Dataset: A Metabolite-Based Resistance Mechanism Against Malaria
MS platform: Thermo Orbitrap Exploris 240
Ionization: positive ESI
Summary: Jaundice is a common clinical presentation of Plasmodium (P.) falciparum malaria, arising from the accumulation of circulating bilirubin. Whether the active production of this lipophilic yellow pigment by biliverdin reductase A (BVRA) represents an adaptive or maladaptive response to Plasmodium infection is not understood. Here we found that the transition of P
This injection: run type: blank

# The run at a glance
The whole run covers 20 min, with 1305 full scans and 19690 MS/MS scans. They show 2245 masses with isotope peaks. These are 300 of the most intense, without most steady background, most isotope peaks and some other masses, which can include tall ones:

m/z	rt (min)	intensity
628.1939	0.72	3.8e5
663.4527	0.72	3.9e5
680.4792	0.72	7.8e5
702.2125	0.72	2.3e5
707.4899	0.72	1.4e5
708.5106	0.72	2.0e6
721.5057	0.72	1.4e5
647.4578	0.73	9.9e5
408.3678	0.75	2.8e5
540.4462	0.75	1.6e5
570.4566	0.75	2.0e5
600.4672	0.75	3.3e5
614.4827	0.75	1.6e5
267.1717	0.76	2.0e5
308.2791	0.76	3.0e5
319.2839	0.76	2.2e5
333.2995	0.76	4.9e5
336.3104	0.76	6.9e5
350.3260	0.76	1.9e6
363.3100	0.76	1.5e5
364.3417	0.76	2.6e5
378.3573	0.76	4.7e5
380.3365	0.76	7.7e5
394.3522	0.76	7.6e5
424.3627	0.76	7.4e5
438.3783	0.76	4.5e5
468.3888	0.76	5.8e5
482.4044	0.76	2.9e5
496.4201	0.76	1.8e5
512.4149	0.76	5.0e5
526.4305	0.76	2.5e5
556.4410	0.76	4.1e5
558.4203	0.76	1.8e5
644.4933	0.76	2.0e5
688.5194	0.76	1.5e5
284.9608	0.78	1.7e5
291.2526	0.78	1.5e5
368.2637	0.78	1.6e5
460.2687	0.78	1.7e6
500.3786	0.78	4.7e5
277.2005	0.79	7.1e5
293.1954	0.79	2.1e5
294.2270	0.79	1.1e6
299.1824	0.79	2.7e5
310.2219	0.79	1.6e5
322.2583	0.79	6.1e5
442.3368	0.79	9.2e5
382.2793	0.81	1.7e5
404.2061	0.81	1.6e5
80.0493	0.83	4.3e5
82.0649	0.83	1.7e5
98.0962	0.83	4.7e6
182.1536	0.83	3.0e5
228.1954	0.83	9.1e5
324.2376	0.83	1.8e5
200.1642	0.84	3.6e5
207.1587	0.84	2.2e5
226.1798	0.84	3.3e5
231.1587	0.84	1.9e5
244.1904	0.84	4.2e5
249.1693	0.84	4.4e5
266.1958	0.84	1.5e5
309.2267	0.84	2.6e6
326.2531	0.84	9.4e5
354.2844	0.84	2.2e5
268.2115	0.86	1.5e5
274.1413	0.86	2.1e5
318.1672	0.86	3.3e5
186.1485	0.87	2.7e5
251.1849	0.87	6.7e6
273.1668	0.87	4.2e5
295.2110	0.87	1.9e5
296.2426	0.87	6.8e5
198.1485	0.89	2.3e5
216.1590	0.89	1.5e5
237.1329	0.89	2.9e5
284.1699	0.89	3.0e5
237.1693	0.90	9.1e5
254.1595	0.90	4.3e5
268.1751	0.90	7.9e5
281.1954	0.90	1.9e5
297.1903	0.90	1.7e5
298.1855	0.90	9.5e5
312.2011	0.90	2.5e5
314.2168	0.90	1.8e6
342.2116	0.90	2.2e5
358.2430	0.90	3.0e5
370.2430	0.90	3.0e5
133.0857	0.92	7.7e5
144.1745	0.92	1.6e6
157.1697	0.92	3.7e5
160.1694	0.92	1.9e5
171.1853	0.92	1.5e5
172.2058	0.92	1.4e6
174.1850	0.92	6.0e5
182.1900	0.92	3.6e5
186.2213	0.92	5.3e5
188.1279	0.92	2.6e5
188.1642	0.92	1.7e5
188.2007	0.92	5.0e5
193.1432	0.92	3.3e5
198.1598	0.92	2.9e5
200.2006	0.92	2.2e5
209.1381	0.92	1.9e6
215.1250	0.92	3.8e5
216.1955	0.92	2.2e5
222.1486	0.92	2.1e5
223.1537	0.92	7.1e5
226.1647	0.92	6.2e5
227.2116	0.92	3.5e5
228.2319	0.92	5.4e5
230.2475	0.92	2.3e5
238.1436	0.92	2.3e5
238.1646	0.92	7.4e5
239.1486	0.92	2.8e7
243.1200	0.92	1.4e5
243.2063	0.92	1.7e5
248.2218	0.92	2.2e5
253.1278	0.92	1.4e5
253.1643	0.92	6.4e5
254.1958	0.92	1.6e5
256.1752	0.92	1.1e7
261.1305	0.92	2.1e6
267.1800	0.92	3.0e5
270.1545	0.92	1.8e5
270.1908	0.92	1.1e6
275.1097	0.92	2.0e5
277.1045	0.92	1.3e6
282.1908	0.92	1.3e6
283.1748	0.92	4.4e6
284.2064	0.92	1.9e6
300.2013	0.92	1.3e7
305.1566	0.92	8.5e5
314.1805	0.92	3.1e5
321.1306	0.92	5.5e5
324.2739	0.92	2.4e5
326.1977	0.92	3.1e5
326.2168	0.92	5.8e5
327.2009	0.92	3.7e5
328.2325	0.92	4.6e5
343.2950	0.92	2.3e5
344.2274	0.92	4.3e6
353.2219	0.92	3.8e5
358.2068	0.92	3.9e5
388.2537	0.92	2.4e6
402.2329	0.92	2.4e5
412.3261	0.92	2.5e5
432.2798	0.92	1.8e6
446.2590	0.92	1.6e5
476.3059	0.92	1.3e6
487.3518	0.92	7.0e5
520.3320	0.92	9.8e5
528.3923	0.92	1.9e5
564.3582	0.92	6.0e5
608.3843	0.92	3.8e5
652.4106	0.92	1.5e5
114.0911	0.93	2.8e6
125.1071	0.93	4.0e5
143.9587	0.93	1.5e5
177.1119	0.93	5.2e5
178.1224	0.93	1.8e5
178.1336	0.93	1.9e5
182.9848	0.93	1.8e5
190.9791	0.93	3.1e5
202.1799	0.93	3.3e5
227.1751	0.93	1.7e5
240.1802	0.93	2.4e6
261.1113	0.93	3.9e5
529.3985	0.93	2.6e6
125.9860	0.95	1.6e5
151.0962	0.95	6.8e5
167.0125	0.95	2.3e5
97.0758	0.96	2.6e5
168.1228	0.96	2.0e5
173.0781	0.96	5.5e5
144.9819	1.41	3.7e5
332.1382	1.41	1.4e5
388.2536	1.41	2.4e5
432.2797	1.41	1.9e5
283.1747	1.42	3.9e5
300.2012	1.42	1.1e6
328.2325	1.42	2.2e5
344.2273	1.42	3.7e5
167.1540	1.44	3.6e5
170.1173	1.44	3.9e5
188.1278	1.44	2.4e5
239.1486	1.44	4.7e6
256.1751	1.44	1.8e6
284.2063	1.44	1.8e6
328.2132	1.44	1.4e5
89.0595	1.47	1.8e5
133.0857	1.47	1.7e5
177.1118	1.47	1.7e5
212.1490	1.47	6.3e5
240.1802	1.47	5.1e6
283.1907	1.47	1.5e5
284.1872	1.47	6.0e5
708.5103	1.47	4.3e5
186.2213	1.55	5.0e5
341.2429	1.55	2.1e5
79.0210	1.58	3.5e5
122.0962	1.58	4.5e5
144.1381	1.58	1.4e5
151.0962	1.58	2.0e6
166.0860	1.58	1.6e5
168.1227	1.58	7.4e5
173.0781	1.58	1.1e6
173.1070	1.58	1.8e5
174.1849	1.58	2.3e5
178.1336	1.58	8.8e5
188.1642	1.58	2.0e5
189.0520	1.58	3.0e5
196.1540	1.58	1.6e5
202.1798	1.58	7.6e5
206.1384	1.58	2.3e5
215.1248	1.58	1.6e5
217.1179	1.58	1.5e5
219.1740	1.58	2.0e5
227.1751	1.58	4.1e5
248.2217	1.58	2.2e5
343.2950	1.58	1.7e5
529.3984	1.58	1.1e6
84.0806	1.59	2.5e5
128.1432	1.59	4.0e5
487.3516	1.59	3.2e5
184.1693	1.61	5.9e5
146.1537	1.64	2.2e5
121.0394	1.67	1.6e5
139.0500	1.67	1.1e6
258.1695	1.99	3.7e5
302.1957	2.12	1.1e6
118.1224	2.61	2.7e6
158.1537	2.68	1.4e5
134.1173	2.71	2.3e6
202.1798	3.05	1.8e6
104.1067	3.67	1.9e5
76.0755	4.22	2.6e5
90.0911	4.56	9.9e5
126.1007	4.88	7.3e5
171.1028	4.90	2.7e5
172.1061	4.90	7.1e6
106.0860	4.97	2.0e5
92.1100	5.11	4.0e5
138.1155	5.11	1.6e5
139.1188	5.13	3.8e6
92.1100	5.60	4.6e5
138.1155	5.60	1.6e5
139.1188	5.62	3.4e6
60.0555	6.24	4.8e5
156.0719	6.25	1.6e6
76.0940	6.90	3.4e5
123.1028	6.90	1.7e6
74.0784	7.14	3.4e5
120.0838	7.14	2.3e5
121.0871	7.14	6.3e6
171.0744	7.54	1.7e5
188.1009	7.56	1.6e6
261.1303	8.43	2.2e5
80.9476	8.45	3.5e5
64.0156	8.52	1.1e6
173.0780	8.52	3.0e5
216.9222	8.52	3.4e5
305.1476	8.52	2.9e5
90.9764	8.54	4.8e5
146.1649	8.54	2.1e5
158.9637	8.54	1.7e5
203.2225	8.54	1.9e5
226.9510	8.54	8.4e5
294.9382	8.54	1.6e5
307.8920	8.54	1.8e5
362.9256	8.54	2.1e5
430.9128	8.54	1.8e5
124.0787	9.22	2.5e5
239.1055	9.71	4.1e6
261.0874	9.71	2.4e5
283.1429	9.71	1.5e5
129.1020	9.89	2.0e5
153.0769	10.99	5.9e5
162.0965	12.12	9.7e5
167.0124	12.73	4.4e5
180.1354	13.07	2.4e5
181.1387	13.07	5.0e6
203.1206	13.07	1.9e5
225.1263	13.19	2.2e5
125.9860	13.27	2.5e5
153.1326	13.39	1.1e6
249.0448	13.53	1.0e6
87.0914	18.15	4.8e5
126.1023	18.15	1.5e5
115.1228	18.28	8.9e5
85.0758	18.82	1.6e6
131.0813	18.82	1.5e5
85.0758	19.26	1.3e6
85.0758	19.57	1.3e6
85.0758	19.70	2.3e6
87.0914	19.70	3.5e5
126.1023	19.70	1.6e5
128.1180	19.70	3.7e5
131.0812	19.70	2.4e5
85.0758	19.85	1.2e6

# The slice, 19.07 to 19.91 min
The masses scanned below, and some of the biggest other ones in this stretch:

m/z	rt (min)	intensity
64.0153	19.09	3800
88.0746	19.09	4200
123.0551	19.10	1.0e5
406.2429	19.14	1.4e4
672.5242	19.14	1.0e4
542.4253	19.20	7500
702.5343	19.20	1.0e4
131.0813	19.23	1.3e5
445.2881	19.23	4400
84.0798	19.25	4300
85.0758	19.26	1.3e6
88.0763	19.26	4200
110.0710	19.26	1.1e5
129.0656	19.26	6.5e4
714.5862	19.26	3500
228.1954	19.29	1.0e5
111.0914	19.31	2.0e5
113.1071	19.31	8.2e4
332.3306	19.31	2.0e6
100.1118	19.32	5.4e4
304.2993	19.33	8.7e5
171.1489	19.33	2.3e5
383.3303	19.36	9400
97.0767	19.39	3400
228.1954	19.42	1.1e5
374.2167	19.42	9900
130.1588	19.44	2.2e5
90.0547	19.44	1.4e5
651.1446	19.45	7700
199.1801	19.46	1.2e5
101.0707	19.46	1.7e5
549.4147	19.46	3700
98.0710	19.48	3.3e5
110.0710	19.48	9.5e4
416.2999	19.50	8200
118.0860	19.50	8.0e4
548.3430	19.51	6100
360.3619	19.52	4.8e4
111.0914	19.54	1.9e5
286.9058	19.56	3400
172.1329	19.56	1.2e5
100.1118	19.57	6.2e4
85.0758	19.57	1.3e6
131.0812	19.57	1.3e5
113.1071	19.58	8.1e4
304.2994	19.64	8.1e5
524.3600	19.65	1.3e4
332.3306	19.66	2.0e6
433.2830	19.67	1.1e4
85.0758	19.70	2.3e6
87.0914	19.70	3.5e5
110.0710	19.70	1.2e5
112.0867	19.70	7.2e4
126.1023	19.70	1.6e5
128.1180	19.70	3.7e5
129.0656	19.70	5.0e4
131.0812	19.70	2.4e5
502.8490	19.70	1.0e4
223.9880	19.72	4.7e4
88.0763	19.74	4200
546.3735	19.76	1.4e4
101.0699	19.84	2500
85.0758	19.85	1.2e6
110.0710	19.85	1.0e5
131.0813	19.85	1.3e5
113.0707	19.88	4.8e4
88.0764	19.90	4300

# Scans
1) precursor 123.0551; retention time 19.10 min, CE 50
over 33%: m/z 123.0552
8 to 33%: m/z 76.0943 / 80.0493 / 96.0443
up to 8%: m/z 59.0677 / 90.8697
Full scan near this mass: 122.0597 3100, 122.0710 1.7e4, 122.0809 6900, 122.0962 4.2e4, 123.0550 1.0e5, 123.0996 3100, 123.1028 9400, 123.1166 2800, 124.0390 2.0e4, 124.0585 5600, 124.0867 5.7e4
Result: Likely formula C6H6N2O ([M+H]+, ion C6H7N2O+).
Peak formulas, by exact mass: 80.0493 = C5H6N+ loss of HNCO; 96.0443 = C5H6NO+ loss of HCN; 123.0552 = C6H7N2O+ (precursor)

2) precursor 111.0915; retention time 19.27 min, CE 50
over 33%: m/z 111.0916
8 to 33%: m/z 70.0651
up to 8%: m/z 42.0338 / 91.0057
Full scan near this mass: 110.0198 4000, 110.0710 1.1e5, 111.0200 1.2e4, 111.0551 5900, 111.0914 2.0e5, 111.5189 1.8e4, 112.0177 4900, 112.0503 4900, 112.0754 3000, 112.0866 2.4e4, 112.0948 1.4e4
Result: Composition C6H11N2+; not identified further.
Peak formulas, by exact mass: 42.0338 = C2H4N+ loss of C4H7N; 70.0651 = C4H8N+ loss of C2H3N; 111.0916 = C6H11N2+ (precursor)

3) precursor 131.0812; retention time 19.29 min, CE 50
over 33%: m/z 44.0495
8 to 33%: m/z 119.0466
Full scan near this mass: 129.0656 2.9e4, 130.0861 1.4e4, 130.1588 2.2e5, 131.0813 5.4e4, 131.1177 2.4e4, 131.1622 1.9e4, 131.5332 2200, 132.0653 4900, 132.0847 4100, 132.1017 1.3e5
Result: Composition C5H11N2O2+; not identified further. This ion alone may not settle the call.
Peak formulas, by exact mass: 44.0495 = C2H6N+ loss of C3H5NO2

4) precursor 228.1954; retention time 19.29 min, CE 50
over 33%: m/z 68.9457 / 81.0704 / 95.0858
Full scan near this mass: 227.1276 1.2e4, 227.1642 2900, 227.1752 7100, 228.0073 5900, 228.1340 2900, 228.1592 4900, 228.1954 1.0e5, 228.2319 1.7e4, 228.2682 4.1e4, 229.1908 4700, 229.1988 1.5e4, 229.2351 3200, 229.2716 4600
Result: Composition C13H26NO2+; not identified further.
Possible structures for C13H22O2 [M+NH4]+ (probability): Neryl propionate, CCC(=O)OCC=C(C)CCC=C(C)C (0.17); 1,5-Dimethyl-1-vinylhex-4-enyl propionate, C=CC(C)(CCC=C(C)C)OC(=O)CC (0.04); something else (0.79)
Peak formulas, by exact mass: 81.0704 = C6H9+; 95.0858 = C7H11+

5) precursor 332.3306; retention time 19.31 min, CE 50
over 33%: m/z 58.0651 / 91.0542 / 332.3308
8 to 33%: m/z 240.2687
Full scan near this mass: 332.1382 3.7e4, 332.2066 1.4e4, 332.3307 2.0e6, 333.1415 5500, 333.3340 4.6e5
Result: Benzyl-dimethyl-tetradecylammonium, CCCCCCCCCCCCCC[N+](C)(C)Cc1ccccc1 or a close isomer (C23H42N, [M]+). Class: Benzene and substituted derivatives.
Peak formulas, by exact mass: 58.0651 = C3H8N+; 91.0542 = C7H7+; 240.2687 = C16H34N+ loss of C7H8; 332.3308 = C23H42N+ (precursor)

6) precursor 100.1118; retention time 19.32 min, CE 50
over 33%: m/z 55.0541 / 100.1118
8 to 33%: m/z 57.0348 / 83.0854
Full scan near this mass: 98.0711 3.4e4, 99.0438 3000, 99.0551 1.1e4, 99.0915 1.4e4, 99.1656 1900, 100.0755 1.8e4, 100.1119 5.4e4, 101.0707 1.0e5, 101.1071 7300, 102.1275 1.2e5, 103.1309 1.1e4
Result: Composition C6H14N+; not identified further.
Peak formulas, by exact mass: 55.0541 = C4H7+ loss of C2H7N; 83.0854 = C6H11+ loss of NH3; 100.1118 = C6H14N+ (precursor)

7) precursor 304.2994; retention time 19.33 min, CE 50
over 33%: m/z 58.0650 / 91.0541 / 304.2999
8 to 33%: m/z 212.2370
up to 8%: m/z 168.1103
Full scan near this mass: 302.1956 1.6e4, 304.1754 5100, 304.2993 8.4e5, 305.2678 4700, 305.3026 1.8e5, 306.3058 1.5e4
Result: Benzododecinium, CCCCCCCCCCCC[N+](C)(C)Cc1ccccc1 or a close isomer (C21H38N, [M]+). Class: Benzene and substituted derivatives.
Peak formulas, by exact mass: 58.0650 = C3H8N+; 91.0541 = C7H7+; 212.2370 = C14H30N+ loss of C7H8; 304.2999 = C21H38N+ (precursor)

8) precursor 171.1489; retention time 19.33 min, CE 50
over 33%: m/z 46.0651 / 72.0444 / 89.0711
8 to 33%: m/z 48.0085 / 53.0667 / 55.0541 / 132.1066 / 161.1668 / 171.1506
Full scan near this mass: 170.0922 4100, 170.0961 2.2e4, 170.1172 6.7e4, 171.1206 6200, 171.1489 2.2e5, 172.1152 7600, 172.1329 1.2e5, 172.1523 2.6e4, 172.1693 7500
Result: Likely formula C9H18N2O ([M+H]+, ion C9H19N2O+). Class: Organic carbonic acids and derivatives.
Possible structures for C9H18N2O [M+H]+ (probability): 3-Cyclohexyl-1,1-dimethylurea, CN(C)C(=O)NC1CCCCC1 (0.30); something else (0.70)
Peak formulas, by exact mass: 46.0651 = C2H8N+; 55.0541 = C4H7+; 72.0444 = C3H6NO+ loss of C6H13N; 89.0711 = C3H9N2O+ loss of C6H10; 171.1506 = C9H19N2O+ (precursor)

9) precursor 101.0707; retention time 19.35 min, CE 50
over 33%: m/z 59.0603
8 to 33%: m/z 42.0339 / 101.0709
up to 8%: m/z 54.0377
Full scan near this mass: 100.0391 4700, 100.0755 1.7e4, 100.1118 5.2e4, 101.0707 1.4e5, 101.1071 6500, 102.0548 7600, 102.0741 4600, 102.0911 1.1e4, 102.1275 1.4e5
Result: Composition C4H9N2O+; not identified further.
Peak formulas, by exact mass: 42.0339 = C2H4N+ loss of C2H5NO; 59.0603 = C2H7N2+ loss of C2H2O; 101.0709 = C4H9N2O+ (precursor)

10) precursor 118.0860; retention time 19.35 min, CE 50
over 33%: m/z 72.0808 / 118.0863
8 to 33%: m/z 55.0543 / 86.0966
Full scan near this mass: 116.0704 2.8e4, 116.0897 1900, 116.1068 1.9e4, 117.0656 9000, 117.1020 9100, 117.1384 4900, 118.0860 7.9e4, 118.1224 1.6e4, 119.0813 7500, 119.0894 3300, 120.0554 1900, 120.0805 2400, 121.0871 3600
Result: Composition C5H12NO2+; not identified further.
Peak formulas, by exact mass: 55.0543 = C4H7+ loss of CH5NO2; 72.0808 = C4H10N+ loss of CH2O2; 118.0863 = C5H12NO2+ (precursor)

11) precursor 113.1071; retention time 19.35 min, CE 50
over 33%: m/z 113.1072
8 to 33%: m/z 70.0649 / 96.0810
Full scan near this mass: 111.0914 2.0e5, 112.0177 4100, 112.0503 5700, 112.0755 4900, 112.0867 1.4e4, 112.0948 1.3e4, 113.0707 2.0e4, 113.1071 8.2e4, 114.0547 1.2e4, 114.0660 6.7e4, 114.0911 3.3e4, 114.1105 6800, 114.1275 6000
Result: Composition C6H13N2+; not identified further.
Possible structures for C6H12N2 [M+H]+ (probability): 2,4,5-trimethyl-2,3-dihydro-1H-imidazole, CC1=C(C)NC(C)N1 (0.06); 5,6-dimethyl-1,2,3,6-tetrahydropyrazine, CC1=NCCNC1C (0.06); 1,2,3,6,7,8-hexahydro-1,4-diazocine, C1=NCCNCCC1 (0.06); 1-[(2R)-pyrrolidin-2-yl]ethanimine, CC(=N)C1CCCN1 (0.03); something else (0.79)
Peak formulas, by exact mass: 70.0649 = C4H8N+ loss of C2H5N; 96.0810 = C6H10N+ loss of NH3; 113.1072 = C6H13N2+ (precursor)

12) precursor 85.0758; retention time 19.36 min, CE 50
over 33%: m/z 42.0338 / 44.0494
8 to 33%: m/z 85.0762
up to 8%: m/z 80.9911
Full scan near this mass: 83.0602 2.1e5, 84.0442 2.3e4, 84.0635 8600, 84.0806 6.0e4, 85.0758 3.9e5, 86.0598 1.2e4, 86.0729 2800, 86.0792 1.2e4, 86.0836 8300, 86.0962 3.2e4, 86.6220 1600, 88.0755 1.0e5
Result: Composition C4H9N2+; not identified further.
Peak formulas, by exact mass: 42.0338 = C2H4N+ loss of C2H5N; 44.0494 = C2H6N+ loss of C2H3N; 85.0762 = C4H9N2+ (precursor)

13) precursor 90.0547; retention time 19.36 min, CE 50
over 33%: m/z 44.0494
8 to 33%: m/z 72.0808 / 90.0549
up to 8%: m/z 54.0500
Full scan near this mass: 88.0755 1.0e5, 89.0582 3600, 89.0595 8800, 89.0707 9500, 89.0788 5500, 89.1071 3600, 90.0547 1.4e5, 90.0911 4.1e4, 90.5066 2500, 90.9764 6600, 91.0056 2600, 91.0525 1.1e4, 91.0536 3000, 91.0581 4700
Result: Composition C3H8NO2+; not identified further.
Possible structures for C3H7NO2 [M+H]+ (probability): Alanine, CC(N)C(=O)O (0.26); Sarcosine, CNCC(=O)O (0.03); beta-Alanine, NCCC(=O)O (0.03); something else (0.68)
Peak formulas, by exact mass: 44.0494 = C2H6N+ loss of CH2O2; 90.0549 = C3H8NO2+ (precursor)

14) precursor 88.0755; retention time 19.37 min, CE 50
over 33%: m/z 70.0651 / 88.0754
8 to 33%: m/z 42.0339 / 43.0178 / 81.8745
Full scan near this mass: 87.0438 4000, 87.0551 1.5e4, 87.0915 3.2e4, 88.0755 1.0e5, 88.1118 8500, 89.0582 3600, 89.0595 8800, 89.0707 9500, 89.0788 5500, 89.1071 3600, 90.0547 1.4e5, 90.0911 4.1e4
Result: Likely formula C4H9NO ([M+H]+, ion C4H10NO+).
Possible structures for C4H9NO [M+H]+ (probability): Dimethylacetamide, CC(=O)N(C)C (0.15); N-ethylacetamide, CCNC(C)=O (0.06); 2-(1-Aziridinyl)ethanol, OCCN1CC1 (0.04); something else (0.75)
Peak formulas, by exact mass: 42.0339 = C2H4N+ loss of C2H6O; 43.0178 = C2H3O+ loss of C2H7N; 70.0651 = C4H8N+ loss of H2O; 88.0754 = C4H10NO+ (precursor)

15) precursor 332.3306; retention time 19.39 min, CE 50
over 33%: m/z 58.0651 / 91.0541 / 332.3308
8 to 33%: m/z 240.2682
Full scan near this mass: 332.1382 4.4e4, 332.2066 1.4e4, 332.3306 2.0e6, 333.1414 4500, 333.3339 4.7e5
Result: Benzyl-dimethyl-tetradecylammonium, CCCCCCCCCCCCCC[N+](C)(C)Cc1ccccc1 or a close isomer (C23H42N, [M]+).
Peak formulas, by exact mass: 58.0651 = C3H8N+; 91.0541 = C7H7+; 240.2682 = C16H34N+ loss of C7H8; 332.3308 = C23H42N+ (precursor)

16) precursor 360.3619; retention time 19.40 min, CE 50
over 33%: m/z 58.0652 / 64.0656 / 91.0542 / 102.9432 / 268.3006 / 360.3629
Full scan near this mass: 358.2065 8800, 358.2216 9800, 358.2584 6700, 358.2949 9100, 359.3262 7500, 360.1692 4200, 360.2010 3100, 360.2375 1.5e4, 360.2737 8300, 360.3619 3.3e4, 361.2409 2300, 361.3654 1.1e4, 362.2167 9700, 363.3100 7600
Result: Composition C25H46N+; not identified further.
Peak formulas, by exact mass: 58.0652 = C3H8N+; 91.0542 = C7H7+; 268.3006 = C18H38N+ loss of C7H8; 360.3629 = C25H46N+ (precursor)

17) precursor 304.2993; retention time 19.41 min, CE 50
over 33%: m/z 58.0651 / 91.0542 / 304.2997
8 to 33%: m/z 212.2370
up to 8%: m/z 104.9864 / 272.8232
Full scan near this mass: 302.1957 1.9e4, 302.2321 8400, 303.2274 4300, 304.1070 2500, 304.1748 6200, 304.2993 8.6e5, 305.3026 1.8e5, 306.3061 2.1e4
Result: Composition C21H38N+; not identified further.
Peak formulas, by exact mass: 58.0651 = C3H8N+; 91.0542 = C7H7+; 212.2370 = C14H30N+ loss of C7H8; 304.2997 = C21H38N+ (precursor)

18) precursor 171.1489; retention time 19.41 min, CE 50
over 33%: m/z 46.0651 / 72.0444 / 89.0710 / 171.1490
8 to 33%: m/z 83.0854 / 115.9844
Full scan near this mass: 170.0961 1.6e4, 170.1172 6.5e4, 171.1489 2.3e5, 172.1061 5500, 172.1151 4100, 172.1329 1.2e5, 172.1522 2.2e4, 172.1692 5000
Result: 3-Cyclohexyl-1,1-dimethylurea, CN(C)C(=O)NC1CCCCC1; C9H18N2O, [M+H]+. No standard was run.
Possible structures for C9H18N2O [M+H]+ (probability): 3-Cyclohexyl-1,1-dimethylurea, CN(C)C(=O)NC1CCCCC1 (0.91); something else (0.09)
Peak formulas, by exact mass: 46.0651 = C2H8N+; 72.0444 = C3H6NO+ loss of C6H13N; 83.0854 = C6H11+ (*C1CCCCC1); 89.0710 = C3H9N2O+ loss of C6H10; 171.1490 = C9H19N2O+ (precursor)

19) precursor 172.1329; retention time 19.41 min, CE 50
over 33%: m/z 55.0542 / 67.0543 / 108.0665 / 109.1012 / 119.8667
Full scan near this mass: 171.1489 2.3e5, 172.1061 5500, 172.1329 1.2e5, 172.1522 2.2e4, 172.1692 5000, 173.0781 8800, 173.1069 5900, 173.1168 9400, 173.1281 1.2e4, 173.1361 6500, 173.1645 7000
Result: Composition C9H18NO2+; not identified further.
Peak formulas, by exact mass: 55.0542 = C4H7+; 67.0543 = C5H7+; 109.1012 = C8H13+ loss of CH5NO2

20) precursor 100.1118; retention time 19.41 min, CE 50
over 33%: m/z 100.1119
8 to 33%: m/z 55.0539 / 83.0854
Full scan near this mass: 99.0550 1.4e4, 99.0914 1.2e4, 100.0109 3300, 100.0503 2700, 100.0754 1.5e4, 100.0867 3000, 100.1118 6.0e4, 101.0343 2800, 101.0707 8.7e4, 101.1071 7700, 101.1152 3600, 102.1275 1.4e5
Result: Composition C6H14N+; not identified further.
Peak formulas, by exact mass: 55.0539 = C4H7+ loss of C2H7N; 83.0854 = C6H11+ loss of NH3; 100.1119 = C6H14N+ (precursor)

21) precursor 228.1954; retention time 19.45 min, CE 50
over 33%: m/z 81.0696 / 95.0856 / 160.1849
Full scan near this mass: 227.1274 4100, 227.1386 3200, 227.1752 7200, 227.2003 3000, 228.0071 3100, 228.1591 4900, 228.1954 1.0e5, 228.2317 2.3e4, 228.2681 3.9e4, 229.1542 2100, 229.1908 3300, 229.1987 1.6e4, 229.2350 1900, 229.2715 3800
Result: Composition C13H26NO2+; not identified further.
Peak formulas, by exact mass: 81.0696 = C6H9+; 95.0856 = C7H11+

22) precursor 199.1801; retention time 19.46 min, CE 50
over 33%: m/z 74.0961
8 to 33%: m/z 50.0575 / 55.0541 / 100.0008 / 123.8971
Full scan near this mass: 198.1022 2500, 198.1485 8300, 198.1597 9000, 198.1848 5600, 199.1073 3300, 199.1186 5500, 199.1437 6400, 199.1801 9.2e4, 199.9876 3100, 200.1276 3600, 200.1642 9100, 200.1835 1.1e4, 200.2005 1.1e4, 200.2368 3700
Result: Composition C11H23N2O+; not identified further.
Possible structures for C11H22N2O [M+H]+ (probability): 3-cyclohexyl-1,1-diethylurea, CCN(CC)C(=O)NC1CCCCC1 (0.18); 1-butyl-3-cyclohexylurea, CCCCNC(=O)NC1CCCCC1 (0.05); something else (0.77)
Peak formulas, by exact mass: 55.0541 = C4H7+; 74.0961 = C4H12N+

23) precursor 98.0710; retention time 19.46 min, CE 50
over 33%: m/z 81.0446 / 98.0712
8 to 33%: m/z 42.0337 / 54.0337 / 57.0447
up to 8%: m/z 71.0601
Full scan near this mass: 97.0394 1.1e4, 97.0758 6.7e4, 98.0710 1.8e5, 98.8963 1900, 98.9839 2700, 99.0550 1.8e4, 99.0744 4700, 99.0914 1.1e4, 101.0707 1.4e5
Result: Composition C4H8N3+; not identified further.
Peak formulas, by exact mass: 42.0337 = C2H4N+ loss of C2H4N2; 54.0337 = C3H4N+ loss of CH4N2; 57.0447 = C2H5N2+ loss of C2H3N; 71.0601 = C3H7N2+ loss of HCN; 81.0446 = C4H5N2+ loss of NH3; 98.0712 = C4H8N3+ (precursor)

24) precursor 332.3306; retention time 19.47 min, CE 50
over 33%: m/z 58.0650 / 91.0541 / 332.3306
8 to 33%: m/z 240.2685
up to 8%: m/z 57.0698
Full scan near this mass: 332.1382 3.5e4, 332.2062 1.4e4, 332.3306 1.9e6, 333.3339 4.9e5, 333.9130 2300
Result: Benzyl-dimethyl-tetradecylammonium, CCCCCCCCCCCCCC[N+](C)(C)Cc1ccccc1 or a close isomer (C23H42N, [M]+).
Peak formulas, by exact mass: 58.0650 = C3H8N+; 91.0541 = C7H7+; 240.2685 = C16H34N+ loss of C7H8; 332.3306 = C23H42N+ (precursor)

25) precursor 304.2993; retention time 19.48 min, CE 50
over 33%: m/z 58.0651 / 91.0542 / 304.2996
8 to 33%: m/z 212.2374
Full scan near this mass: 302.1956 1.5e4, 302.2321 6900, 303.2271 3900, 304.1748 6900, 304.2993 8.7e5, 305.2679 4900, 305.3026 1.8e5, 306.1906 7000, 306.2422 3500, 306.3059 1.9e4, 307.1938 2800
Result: Benzododecinium, CCCCCCCCCCCC[N+](C)(C)Cc1ccccc1 or a close isomer (C21H38N, [M]+).
Peak formulas, by exact mass: 58.0651 = C3H8N+; 91.0542 = C7H7+; 212.2374 = C14H30N+ loss of C7H8; 304.2996 = C21H38N+ (precursor)

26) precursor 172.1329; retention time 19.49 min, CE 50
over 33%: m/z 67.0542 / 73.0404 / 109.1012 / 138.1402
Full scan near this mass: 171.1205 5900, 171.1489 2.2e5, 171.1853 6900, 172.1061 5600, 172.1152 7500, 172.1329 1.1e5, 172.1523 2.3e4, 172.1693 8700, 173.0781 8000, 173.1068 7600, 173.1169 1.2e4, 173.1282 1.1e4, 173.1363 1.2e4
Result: Composition C9H18NO2+; not identified further.
Peak formulas, by exact mass: 67.0542 = C5H7+; 109.1012 = C8H13+ loss of CH5NO2

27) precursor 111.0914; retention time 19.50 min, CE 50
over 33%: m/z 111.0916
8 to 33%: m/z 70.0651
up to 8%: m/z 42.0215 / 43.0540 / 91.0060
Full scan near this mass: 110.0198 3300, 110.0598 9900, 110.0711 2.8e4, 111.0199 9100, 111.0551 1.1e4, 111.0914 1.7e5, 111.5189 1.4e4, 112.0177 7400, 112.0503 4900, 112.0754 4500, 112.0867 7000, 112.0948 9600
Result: Composition C6H11N2+; not identified further.
Peak formulas, by exact mass: 43.0540 = C3H7+ loss of C3H4N2; 70.0651 = C4H8N+ loss of C2H3N; 111.0916 = C6H11N2+ (precursor)

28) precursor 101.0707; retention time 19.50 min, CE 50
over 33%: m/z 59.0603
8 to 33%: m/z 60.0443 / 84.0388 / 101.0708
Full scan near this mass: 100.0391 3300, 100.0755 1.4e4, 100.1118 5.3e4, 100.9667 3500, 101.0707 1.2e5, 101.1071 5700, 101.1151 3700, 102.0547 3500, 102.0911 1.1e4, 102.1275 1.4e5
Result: Composition C4H9N2O+; not identified further.
Peak formulas, by exact mass: 59.0603 = C2H7N2+ loss of C2H2O; 60.0443 = C2H6NO+ loss of C2H3N; 101.0708 = C4H9N2O+ (precursor)

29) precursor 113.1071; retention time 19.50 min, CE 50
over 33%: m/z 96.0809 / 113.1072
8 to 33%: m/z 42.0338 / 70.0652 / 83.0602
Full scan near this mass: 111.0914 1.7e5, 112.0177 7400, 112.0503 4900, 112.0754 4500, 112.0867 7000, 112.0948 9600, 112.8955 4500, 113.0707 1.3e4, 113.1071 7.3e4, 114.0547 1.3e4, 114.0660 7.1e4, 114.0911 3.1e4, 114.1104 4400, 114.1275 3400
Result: Likely formula C6H12N2 ([M+H]+, ion C6H13N2+).
Peak formulas, by exact mass: 42.0338 = C2H4N+ loss of C4H9N; 70.0652 = C4H8N+ loss of C2H5N; 83.0602 = C4H7N2+ loss of C2H6; 96.0809 = C6H10N+ loss of NH3; 113.1072 = C6H13N2+ (precursor)

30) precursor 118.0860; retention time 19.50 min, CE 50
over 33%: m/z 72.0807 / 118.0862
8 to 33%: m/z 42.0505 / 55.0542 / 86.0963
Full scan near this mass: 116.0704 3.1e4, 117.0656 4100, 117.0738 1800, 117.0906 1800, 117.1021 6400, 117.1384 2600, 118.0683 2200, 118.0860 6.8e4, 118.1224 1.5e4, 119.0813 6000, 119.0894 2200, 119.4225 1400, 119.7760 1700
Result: Composition C5H12NO2+; not identified further.
Peak formulas, by exact mass: 55.0542 = C4H7+ loss of CH5NO2; 72.0807 = C4H10N+ loss of CH2O2; 118.0862 = C5H12NO2+ (precursor)

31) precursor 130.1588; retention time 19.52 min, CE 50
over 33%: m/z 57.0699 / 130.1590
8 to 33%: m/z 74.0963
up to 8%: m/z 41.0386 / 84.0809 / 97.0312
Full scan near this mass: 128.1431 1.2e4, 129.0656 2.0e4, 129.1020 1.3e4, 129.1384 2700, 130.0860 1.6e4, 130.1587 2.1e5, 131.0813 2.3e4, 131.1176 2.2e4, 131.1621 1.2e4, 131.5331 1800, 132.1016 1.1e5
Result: Composition C8H20N+; not identified further. Class: Organonitrogen compounds.
Peak formulas, by exact mass: 41.0386 = C3H5+; 57.0699 = C4H9+ loss of C4H11N; 74.0963 = C4H12N+ loss of C4H8; 130.1590 = C8H20N+ (precursor)

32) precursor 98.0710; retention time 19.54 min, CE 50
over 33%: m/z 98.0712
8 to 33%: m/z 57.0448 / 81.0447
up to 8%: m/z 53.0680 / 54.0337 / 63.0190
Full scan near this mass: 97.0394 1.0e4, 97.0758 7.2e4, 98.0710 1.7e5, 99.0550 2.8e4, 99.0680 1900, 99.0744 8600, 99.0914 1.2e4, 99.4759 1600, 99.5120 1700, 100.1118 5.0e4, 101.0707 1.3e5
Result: Composition C4H8N3+; not identified further.
Peak formulas, by exact mass: 54.0337 = C3H4N+ loss of CH4N2; 57.0448 = C2H5N2+ loss of C2H3N; 81.0447 = C4H5N2+ loss of NH3; 98.0712 = C4H8N3+ (precursor)

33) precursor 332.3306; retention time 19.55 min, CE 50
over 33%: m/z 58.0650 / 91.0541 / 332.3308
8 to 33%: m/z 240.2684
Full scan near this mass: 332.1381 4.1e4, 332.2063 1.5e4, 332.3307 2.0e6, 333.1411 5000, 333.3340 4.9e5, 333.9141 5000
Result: Benzyl-dimethyl-tetradecylammonium, CCCCCCCCCCCCCC[N+](C)(C)Cc1ccccc1 or a close isomer (C23H42N, [M]+).
Peak formulas, by exact mass: 58.0650 = C3H8N+; 91.0541 = C7H7+; 240.2684 = C16H34N+ loss of C7H8; 332.3308 = C23H42N+ (precursor)

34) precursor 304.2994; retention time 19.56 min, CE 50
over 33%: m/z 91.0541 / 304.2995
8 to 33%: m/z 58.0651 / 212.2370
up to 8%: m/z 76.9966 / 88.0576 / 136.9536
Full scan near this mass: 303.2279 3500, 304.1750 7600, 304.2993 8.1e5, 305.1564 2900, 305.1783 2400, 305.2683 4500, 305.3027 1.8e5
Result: Composition C21H38N+; not identified further.
Peak formulas, by exact mass: 58.0651 = C3H8N+; 91.0541 = C7H7+; 212.2370 = C14H30N+ loss of C7H8; 304.2995 = C21H38N+ (precursor)

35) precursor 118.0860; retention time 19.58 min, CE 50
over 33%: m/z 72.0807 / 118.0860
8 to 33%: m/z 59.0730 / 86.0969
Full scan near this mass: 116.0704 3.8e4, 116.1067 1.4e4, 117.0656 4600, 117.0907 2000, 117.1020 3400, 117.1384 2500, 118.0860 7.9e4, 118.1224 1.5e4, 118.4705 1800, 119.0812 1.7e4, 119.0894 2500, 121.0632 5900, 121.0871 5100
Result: Composition C5H12NO2+; not identified further. Class: Carboxylic acids and derivatives.
Peak formulas, by exact mass: 72.0807 = C4H10N+ loss of CH2O2; 118.0860 = C5H12NO2+ (precursor)

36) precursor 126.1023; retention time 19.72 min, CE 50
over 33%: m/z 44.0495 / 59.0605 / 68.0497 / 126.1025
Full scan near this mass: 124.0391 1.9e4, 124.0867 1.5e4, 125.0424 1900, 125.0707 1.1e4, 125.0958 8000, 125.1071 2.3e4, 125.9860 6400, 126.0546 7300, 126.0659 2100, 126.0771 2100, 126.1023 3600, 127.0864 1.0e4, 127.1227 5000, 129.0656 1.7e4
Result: Composition C6H12N3+; not identified further.
Peak formulas, by exact mass: 44.0495 = C2H6N+ loss of C4H6N2; 59.0605 = C2H7N2+ loss of C4H5N; 68.0497 = C4H6N+ loss of C2H6N2; 126.1025 = C6H12N3+ (precursor)

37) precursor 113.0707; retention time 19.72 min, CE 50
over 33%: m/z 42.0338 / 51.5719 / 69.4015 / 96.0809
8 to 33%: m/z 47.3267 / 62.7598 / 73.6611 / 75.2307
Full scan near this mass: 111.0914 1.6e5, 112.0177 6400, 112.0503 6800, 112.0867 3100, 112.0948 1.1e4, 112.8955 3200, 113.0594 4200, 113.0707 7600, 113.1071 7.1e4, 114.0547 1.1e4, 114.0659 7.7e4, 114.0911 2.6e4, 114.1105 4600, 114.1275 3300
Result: Best ion formula, uncertain: C5H9N2O+. The spectrum may be mixed.

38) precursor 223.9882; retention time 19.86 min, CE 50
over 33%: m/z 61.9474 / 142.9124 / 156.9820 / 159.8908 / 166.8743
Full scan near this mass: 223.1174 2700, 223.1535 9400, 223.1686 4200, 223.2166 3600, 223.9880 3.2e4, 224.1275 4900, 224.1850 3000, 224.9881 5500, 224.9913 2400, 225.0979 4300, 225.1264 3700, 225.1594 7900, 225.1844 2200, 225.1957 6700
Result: Reads as inorganic or metal-containing ion.

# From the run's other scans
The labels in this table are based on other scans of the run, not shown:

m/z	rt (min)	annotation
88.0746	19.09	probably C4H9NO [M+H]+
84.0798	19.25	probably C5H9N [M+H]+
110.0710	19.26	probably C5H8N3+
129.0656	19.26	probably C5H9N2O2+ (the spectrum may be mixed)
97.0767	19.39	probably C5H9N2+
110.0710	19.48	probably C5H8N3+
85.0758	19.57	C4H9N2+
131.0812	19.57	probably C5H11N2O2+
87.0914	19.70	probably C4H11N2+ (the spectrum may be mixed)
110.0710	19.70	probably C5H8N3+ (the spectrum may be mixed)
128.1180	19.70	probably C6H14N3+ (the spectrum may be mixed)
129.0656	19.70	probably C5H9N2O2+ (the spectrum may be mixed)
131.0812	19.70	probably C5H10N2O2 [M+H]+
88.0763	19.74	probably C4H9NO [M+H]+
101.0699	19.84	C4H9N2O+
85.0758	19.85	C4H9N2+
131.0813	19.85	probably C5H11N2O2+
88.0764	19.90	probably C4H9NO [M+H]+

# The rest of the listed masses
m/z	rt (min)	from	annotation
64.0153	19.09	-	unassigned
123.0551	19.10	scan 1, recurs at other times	probably C6H6N2O [M+H]+ (perhaps background, or a peak's tail)
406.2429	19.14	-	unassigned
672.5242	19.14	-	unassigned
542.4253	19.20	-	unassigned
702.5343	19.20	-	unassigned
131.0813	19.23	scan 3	probably C5H11N2O2+
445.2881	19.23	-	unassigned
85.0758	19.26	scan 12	C4H9N2+
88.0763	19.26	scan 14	probably C4H9NO [M+H]+
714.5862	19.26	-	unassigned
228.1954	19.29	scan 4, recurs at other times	C13H26NO2+ (perhaps background, or a peak's tail)
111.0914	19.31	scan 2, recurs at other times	C6H11N2+ (perhaps background, or a peak's tail)
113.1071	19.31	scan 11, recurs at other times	C6H13N2+ (perhaps background, or a peak's tail)
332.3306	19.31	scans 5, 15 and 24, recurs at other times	Benzyl-dimethyl-tetradecylammonium or an isomer, C23H42N [M]+, usually a lab contaminant (perhaps background, or a peak's tail)
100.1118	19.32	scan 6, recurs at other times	C6H14N+ (perhaps background, or a peak's tail)
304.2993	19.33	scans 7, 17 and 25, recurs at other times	Benzododecinium or an isomer, C21H38N [M]+, usually a lab contaminant (perhaps background, or a peak's tail)
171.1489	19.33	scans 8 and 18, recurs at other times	3-Cyclohexyl-1,1-dimethylurea, C9H18N2O [M+H]+ (perhaps background, or a peak's tail)
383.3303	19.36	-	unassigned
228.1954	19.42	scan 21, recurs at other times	C13H26NO2+ (perhaps background, or a peak's tail)
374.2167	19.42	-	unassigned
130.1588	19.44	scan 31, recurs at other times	C8H20N+ (perhaps background, or a peak's tail)
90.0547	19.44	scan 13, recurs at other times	C3H8NO2+ (perhaps background, or a peak's tail)
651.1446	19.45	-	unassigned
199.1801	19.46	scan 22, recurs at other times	C11H23N2O+ (perhaps background, or a peak's tail)
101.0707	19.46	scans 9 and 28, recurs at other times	C4H9N2O+ (perhaps background, or a peak's tail)
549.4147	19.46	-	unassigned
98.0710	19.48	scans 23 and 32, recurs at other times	C4H8N3+ (perhaps background, or a peak's tail)
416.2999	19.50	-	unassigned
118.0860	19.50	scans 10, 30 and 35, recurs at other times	C5H12NO2+ (perhaps background, or a peak's tail)
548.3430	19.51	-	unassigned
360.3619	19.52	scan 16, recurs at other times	C25H46N+ (perhaps background, or a peak's tail)
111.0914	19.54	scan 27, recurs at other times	C6H11N2+ (perhaps background, or a peak's tail)
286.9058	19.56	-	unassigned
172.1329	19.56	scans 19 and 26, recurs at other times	C9H18NO2+ (perhaps background, or a peak's tail)
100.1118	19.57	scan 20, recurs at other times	C6H14N+ (perhaps background, or a peak's tail)
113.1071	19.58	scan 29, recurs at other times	probably C6H12N2 [M+H]+ (perhaps background, or a peak's tail)
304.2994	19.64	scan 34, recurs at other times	C21H38N+ (perhaps background, or a peak's tail)
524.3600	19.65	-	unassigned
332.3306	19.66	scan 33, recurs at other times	Benzyl-dimethyl-tetradecylammonium or an isomer, C23H42N [M]+, usually a lab contaminant (perhaps background, or a peak's tail)
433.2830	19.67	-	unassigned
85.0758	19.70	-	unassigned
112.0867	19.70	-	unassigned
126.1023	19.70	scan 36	C6H12N3+
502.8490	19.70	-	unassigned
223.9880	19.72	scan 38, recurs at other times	probably an inorganic or metal-containing ion (perhaps background, or a peak's tail)
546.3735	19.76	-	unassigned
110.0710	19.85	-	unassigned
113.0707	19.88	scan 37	tentatively C5H9N2O+ (the spectrum may be mixed)